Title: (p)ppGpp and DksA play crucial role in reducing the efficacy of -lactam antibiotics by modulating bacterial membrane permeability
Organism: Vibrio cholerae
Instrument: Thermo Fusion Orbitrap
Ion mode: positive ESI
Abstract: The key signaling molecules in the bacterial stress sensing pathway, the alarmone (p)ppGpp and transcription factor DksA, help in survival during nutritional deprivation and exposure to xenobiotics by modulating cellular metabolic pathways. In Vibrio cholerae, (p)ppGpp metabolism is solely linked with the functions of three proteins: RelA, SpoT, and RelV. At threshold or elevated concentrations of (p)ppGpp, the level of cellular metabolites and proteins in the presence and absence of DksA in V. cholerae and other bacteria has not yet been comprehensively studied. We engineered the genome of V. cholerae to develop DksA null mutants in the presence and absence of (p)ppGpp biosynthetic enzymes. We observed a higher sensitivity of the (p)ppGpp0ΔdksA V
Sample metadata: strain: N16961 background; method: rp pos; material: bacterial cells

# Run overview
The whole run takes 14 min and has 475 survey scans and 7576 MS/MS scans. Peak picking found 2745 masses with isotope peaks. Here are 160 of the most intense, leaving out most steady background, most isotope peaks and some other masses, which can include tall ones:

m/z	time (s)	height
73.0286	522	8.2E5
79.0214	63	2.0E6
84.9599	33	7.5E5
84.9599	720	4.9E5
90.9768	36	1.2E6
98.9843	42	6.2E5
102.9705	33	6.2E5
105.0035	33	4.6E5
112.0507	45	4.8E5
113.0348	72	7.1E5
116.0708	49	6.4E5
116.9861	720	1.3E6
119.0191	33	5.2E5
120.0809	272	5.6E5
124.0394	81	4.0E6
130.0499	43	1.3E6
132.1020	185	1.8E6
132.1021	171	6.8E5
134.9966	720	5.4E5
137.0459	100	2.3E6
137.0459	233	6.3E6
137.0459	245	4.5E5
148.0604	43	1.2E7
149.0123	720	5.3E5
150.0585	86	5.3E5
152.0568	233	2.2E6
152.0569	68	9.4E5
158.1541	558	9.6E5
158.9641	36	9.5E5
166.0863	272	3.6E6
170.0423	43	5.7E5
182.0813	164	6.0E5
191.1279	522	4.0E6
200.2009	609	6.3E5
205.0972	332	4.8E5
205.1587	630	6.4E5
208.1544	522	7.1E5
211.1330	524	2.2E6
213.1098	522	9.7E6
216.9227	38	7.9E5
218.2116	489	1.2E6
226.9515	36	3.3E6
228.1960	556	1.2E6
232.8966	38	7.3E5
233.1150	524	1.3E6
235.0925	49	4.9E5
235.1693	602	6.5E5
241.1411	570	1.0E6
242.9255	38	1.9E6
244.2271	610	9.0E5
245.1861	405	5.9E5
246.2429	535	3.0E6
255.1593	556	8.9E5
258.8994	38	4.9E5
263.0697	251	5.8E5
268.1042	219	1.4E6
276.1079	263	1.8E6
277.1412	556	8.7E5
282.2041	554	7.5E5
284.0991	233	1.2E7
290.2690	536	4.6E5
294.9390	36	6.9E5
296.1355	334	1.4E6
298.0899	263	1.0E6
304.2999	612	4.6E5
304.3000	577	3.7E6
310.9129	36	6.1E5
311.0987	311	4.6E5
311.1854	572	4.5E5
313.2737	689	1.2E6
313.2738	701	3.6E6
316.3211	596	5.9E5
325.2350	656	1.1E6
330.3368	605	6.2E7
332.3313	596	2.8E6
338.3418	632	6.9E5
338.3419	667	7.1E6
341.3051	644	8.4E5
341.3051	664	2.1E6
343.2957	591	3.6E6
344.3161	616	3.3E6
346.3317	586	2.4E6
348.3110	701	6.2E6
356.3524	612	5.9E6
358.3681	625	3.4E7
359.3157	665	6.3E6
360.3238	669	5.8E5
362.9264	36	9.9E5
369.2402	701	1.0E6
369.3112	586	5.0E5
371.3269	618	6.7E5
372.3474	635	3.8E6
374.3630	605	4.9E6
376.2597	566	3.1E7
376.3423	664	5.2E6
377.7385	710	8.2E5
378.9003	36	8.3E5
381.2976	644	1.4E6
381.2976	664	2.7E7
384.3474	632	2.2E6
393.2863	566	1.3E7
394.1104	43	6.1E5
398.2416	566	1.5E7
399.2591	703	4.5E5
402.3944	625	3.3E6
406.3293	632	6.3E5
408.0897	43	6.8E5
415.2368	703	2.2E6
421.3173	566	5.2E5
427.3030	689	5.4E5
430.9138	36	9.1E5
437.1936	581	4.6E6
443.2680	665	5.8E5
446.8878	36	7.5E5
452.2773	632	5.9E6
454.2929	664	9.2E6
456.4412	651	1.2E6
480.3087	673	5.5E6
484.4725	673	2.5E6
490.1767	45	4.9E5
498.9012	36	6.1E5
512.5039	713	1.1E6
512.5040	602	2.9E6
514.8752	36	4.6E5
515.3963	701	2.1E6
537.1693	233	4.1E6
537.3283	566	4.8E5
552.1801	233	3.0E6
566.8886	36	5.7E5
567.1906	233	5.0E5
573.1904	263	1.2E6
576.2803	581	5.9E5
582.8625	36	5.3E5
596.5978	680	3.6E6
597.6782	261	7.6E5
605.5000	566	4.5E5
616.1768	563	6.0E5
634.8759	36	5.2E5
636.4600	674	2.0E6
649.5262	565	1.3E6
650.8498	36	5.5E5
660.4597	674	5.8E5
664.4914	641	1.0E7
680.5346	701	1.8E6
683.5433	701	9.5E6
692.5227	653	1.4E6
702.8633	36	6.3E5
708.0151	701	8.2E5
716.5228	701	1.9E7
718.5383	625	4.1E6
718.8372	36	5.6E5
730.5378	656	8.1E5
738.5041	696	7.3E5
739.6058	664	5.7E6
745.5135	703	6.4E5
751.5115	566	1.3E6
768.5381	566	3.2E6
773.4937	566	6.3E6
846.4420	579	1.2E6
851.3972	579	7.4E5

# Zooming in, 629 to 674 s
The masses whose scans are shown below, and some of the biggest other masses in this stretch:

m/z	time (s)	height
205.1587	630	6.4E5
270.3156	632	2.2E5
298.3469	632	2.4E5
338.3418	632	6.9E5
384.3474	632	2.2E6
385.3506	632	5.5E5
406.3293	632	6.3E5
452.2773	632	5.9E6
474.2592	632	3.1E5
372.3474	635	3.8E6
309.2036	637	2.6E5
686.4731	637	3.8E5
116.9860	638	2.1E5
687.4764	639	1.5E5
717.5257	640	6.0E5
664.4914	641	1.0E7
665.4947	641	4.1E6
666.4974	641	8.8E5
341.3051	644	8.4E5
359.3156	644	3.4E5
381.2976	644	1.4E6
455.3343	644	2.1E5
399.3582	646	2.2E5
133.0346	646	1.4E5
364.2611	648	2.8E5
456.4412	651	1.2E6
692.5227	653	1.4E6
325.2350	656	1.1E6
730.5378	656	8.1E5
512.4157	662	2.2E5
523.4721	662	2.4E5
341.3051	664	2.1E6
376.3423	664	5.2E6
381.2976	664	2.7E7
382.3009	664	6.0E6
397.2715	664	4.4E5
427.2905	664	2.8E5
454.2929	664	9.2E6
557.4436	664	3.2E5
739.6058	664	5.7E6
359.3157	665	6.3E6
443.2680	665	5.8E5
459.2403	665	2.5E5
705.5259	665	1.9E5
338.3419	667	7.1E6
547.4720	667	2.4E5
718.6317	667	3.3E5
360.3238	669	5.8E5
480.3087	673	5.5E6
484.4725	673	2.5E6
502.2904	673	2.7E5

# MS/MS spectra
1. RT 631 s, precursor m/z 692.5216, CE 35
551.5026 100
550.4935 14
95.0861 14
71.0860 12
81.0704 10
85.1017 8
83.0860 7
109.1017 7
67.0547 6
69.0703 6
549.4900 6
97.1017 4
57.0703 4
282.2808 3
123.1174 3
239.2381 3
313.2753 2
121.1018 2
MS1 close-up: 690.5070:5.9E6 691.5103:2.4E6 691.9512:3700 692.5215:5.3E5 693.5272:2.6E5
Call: Ion formula C37H75NO8P+; adduct and structure open.

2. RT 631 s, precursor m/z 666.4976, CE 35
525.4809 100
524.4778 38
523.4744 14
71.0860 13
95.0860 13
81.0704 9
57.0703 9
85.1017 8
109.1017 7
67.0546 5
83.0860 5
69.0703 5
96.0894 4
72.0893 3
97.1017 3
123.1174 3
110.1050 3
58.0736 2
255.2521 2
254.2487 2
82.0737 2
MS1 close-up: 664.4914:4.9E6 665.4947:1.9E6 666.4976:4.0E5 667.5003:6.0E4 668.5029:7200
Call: Best ion formula, uncertain: C35H71NO8P+. Likely class: Glycerophospholipids. The selected precursor is its M+2 isotope peak.

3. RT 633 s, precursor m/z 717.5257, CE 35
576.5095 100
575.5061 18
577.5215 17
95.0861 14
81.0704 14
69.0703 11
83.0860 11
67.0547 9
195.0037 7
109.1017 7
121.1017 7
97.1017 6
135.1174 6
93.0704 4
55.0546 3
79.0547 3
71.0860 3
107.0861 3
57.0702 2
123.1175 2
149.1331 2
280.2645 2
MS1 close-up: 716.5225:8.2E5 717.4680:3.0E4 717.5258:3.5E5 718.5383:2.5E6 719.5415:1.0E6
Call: Ion formula C39H75NO8P+; adduct and structure open. The selected precursor is its M+1 isotope peak.

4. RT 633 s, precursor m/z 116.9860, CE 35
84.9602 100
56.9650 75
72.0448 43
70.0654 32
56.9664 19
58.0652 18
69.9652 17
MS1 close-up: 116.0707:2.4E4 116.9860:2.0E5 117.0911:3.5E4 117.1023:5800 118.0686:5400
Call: Likely inorganic or metal-containing ion. A better scan would help confirm this.

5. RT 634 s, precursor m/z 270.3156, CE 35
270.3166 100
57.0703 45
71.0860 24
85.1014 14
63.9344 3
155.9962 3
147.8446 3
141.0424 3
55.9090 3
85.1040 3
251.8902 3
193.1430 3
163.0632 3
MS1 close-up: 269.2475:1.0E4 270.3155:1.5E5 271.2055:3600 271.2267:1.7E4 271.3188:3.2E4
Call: Ion formula C18H40N+; adduct and structure open. Likely class: Organonitrogen compounds. A better scan would help confirm this.
Annotated peaks: 57.0703: C4H9+; 71.0860: C5H11+; 85.1014: C6H13+; 270.3166: C18H40N+ precursor

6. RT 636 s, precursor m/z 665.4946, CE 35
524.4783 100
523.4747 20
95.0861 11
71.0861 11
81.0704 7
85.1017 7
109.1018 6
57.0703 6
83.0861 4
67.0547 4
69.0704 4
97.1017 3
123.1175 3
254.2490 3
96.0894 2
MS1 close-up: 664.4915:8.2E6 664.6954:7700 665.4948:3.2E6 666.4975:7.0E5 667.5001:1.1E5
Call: Ion formula C35H71NO8P+; adduct and structure open. The selected precursor is its M+1 isotope peak.

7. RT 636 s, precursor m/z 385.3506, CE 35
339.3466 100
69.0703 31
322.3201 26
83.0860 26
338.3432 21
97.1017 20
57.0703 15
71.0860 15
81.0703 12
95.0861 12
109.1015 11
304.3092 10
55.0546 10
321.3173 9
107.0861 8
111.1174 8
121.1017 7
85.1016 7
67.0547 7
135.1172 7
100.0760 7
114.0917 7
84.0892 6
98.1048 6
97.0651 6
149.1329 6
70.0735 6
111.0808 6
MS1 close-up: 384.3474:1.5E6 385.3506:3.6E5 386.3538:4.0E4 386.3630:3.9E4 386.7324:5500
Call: C23H46NO3+; most likely C23H45NO3 as [M+H]+. No structure assigned. The selected precursor is its M+1 isotope peak.

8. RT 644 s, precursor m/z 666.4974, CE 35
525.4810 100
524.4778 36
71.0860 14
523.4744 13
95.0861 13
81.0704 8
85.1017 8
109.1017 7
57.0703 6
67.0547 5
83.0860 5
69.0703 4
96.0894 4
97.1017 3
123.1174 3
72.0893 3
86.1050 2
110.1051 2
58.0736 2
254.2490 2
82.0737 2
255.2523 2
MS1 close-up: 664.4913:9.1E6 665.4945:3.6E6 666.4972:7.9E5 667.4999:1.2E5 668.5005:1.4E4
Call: Best ion formula, uncertain: C35H71NO8P+. The selected precursor is its M+2 isotope peak.

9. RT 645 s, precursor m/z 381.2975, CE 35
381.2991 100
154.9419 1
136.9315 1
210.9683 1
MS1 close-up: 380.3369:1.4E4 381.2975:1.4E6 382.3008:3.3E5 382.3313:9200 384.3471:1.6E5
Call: Ion formula C21H42NaO4+; adduct and structure open. This ion alone may not settle the call.

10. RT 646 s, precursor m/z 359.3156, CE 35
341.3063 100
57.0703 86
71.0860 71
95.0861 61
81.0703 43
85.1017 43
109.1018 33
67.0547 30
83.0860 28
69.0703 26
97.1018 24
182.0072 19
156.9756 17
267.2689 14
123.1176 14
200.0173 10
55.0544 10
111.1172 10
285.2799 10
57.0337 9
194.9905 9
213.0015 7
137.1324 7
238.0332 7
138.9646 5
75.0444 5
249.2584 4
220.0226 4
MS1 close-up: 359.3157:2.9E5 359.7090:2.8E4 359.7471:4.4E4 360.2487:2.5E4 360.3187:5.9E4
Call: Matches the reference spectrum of MG 18:0: C21H42O4, ion [M+H]+. Belongs to monoacylglycerol.
Annotated peaks: 55.0544: C4H7+; 57.0337: C3H5O+; 57.0703: C4H9+; 67.0547: C5H7+; 69.0703: C5H9+; 71.0860: C5H11+; 75.0444: C3H7O2+; 81.0703: C6H9+; 83.0860: C6H11+; 85.1017: C6H13+; 95.0861: C7H11+; 97.1018: C7H13+; 109.1018: C8H13+; 111.1172: C8H15+; 123.1176: C9H15+; 137.1324: C10H17+; 249.2584: C18H33+; 267.2689: C18H35O+ (C3H8O3 lost); 285.2799: C18H37O2+ (C3H6O2 lost); 341.3063: C21H41O3+ (H2O lost)

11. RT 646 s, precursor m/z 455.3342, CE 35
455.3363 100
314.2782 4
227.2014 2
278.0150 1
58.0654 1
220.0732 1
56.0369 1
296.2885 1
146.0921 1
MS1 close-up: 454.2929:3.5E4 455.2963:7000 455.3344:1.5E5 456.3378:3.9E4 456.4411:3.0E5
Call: Ion formula C24H48NaO6+; adduct and structure open. This ion alone may not settle the call.

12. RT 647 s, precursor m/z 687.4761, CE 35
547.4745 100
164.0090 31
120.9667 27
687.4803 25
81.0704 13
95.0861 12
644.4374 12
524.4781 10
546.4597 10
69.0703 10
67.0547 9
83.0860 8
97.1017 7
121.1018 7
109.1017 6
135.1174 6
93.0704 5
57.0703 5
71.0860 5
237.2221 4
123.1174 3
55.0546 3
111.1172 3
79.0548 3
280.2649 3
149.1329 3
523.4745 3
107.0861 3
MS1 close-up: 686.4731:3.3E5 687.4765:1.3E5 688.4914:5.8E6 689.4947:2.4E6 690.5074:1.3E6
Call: Probably PE 30:0, C35H70NO8P, as [M+Na]+. The selected precursor is its M+1 isotope peak.

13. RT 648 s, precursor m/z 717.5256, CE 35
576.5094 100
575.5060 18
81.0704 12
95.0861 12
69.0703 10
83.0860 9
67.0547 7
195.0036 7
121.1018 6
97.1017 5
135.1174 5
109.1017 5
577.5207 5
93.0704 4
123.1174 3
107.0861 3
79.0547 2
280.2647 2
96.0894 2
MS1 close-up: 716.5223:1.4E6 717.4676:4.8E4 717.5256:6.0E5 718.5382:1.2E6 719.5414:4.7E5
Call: Ion formula C39H75NO8P+; adduct and structure open. The selected precursor is its M+1 isotope peak.

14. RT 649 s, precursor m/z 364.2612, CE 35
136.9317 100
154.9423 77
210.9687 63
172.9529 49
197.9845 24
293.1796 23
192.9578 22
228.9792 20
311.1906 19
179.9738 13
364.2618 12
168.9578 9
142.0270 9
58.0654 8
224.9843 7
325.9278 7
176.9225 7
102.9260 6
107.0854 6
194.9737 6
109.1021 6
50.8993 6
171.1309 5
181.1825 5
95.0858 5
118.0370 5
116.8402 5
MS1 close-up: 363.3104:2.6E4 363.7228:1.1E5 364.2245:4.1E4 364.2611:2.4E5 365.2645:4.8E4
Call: Fragments with one fitting formula: 109.1021 C8H13+, 95.0858 C7H11+, 58.0654 C3H8N+.

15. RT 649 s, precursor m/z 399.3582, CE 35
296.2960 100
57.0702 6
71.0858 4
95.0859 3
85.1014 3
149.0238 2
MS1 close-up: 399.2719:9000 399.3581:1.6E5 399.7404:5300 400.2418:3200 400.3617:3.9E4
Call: Likely pendecamaine, CCCCCCCCCCCCCCCC(=O)NCCC[N+](C)(C)CC(=O)[O-] or a close isomer (C23H46N2O3, [M+H]+). Likely class: Carboxylic acids and derivatives.
Annotated peaks: 57.0702: C4H9+; 296.2960: C19H38NO+

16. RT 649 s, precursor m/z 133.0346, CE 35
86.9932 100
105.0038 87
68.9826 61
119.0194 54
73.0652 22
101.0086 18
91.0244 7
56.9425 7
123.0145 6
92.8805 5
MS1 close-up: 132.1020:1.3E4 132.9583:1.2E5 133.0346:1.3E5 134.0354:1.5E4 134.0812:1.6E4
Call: Reads as magnesium adduct ion (MgC3H9O4+).

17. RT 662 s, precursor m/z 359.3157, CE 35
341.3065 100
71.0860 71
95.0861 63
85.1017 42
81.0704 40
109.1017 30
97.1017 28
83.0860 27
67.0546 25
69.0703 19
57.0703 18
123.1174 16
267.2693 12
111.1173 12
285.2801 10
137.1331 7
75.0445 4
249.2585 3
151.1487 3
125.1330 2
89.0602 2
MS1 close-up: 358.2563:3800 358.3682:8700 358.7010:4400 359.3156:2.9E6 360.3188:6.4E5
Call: Lipid MG 18:0 (C21H42O4, [M+H]+), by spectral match. (monoacylglycerol).
Annotated peaks: 57.0703: C4H9+; 67.0546: C5H7+; 69.0703: C5H9+; 71.0860: C5H11+; 75.0445: C3H7O2+; 81.0704: C6H9+; 83.0860: C6H11+; 85.1017: C6H13+; 95.0861: C7H11+; 97.1017: C7H13+; 109.1017: C8H13+; 111.1173: C8H15+; 123.1174: C9H15+; 125.1330: C9H17+; 137.1331: C10H17+; 151.1487: C11H19+; 249.2585: C18H33+; 267.2693: C18H35O+ (C3H8O3 lost); 285.2801: C18H37O2+ (C3H6O2 lost); 341.3065: C21H41O3+ (H2O lost)

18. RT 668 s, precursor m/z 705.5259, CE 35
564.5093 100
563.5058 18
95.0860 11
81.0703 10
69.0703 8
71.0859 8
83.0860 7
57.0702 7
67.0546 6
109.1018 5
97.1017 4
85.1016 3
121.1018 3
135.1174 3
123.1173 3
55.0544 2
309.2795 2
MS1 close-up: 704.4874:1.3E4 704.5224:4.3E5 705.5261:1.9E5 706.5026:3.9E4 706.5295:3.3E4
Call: Ion formula C38H75NO8P+; adduct and structure open. The selected precursor is its M+1 isotope peak.

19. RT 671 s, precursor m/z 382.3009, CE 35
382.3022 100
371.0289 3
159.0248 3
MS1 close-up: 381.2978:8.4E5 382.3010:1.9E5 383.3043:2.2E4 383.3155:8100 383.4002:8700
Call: Ion formula C21H42NaO4+; adduct and structure open. The selected precursor is its M+1 isotope peak.

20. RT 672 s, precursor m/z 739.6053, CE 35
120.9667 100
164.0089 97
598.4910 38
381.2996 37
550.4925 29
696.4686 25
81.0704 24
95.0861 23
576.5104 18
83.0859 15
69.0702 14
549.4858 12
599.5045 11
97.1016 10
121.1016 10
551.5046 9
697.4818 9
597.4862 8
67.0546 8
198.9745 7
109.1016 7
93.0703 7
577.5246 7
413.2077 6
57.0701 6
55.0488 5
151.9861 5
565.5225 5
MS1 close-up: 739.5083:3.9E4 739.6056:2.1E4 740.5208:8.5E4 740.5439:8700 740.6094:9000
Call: Comes out with scan 17, and the two masses fit one molecule, C21H42O4, as [M+H]+ there and [2M+Na]+ here. The ion is then C42H84NaO8+.
Annotated peaks: 57.0701: C4H9+; 67.0546: C5H7+; 69.0702: C5H9+; 81.0704: C6H9+; 83.0859: C6H11+; 93.0703: C7H9+; 95.0861: C7H11+; 97.1016: C7H13+; 109.1016: C8H13+; 121.1016: C9H13+; 381.2996: C21H42NaO4+; 565.5225: C36H69O4+

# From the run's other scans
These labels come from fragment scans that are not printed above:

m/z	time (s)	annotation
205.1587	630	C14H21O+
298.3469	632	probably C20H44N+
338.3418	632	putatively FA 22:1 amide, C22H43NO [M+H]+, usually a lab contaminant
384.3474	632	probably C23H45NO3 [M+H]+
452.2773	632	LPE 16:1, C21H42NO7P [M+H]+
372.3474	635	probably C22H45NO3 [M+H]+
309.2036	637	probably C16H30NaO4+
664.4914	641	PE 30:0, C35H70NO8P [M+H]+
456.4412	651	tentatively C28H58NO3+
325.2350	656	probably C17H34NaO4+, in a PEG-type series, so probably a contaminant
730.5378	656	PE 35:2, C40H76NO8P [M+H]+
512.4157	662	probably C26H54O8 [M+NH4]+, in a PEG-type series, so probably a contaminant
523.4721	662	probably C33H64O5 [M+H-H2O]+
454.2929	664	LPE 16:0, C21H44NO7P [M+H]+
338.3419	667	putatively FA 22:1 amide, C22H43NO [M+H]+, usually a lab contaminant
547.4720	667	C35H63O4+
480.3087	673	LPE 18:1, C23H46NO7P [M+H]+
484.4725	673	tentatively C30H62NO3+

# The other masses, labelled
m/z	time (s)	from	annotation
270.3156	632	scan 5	probably C18H40N+
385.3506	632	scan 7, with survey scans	probably an isotope peak of 384.3474
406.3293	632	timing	probably [M+Na]+ of the molecule that gives 384.3474 (C23H45NO3)
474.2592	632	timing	probably [M+Na]+ of the molecule that gives 452.2773 (LPE 16:1)
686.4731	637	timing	probably [M+Na]+ of the molecule that gives 664.4914 (PE 30:0)
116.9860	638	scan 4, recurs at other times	probably an inorganic or metal-containing ion (perhaps background, or a peak's tail)
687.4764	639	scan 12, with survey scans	probably an isotope peak of 686.4731
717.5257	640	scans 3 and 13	perhaps an isotope peak of C39H75NO8P+
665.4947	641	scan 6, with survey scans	probably an isotope peak of 664.4914
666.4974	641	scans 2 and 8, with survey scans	probably an isotope peak of 664.4914
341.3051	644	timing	probably [M+H-H2O]+ of the molecule that gives 359.3156 (putatively MG 18:0)
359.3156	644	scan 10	putatively MG 18:0, C21H42O4 [M+H]+
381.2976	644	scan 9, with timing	probably [M+Na]+ of the molecule that gives 359.3156 (putatively MG 18:0)
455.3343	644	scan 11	probably C24H48NaO6+
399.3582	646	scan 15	likely pendecamaine or an isomer, C23H46N2O3 [M+H]+, usually a lab contaminant
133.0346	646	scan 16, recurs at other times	probably a magnesium adduct ion (perhaps background, or a peak's tail)
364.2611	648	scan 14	not assigned
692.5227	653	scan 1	probably C37H75NO8P+
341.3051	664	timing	probably [M+H-H2O]+ of the molecule that gives 359.3157 (putatively MG 18:0)
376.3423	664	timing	probably [M+NH4]+ of the molecule that gives 359.3157 (putatively MG 18:0)
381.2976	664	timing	probably [M+Na]+ of the molecule that gives 359.3157 (putatively MG 18:0)
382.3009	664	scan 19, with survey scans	probably an isotope peak of 381.2976
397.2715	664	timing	probably [M+K]+ of the molecule that gives 359.3157 (putatively MG 18:0)
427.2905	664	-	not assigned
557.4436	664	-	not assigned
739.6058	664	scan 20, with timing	probably [2M+Na]+ of the molecule that gives 359.3157 (putatively MG 18:0)
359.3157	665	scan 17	putatively MG 18:0, C21H42O4 [M+H]+
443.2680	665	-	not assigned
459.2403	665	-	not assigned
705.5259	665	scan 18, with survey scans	probably an isotope peak of 704.5223
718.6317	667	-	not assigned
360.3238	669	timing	probably [M+Na]+ of the molecule that gives 338.3419 (putatively FA 22:1 amide), usually a lab contaminant
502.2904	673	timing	probably [M+Na]+ of the molecule that gives 480.3087 (LPE 18:1)

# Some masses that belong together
- At 632 s, 2 masses probably come from one molecule, LPE 16:1 (C21H42NO7P): 452.2773 [M+H]+ and 474.2592 [M+Na]+.
- At 632 s, 2 masses probably come from one molecule, C23H45NO3: 384.3474 [M+H]+ and 406.3293 [M+Na]+.
- At 641 s, 2 masses probably come from one molecule, PE 30:0 (C35H70NO8P): 664.4914 [M+H]+ and 686.4731 [M+Na]+.
- At 644 s, 3 masses probably come from one molecule, putatively MG 18:0 (C21H42O4): 359.3156 [M+H]+, 381.2976 [M+Na]+ and 341.3051 [M+H-H2O]+.
- At 665 s, 6 masses probably come from one molecule, putatively MG 18:0 (C21H42O4): 359.3157 [M+H]+, 381.2976 [M+Na]+, 376.3423 [M+NH4]+, 397.2715 [M+K]+, 341.3051 [M+H-H2O]+ and 739.6058 [2M+Na]+.
- At 667 s, 2 masses probably come from one molecule, putatively FA 22:1 amide (C22H43NO), usually a lab contaminant: 338.3419 [M+H]+ and 360.3238 [M+Na]+.
- At 673 s, 2 masses probably come from one molecule, LPE 18:1 (C23H46NO7P): 480.3087 [M+H]+ and 502.2904 [M+Na]+.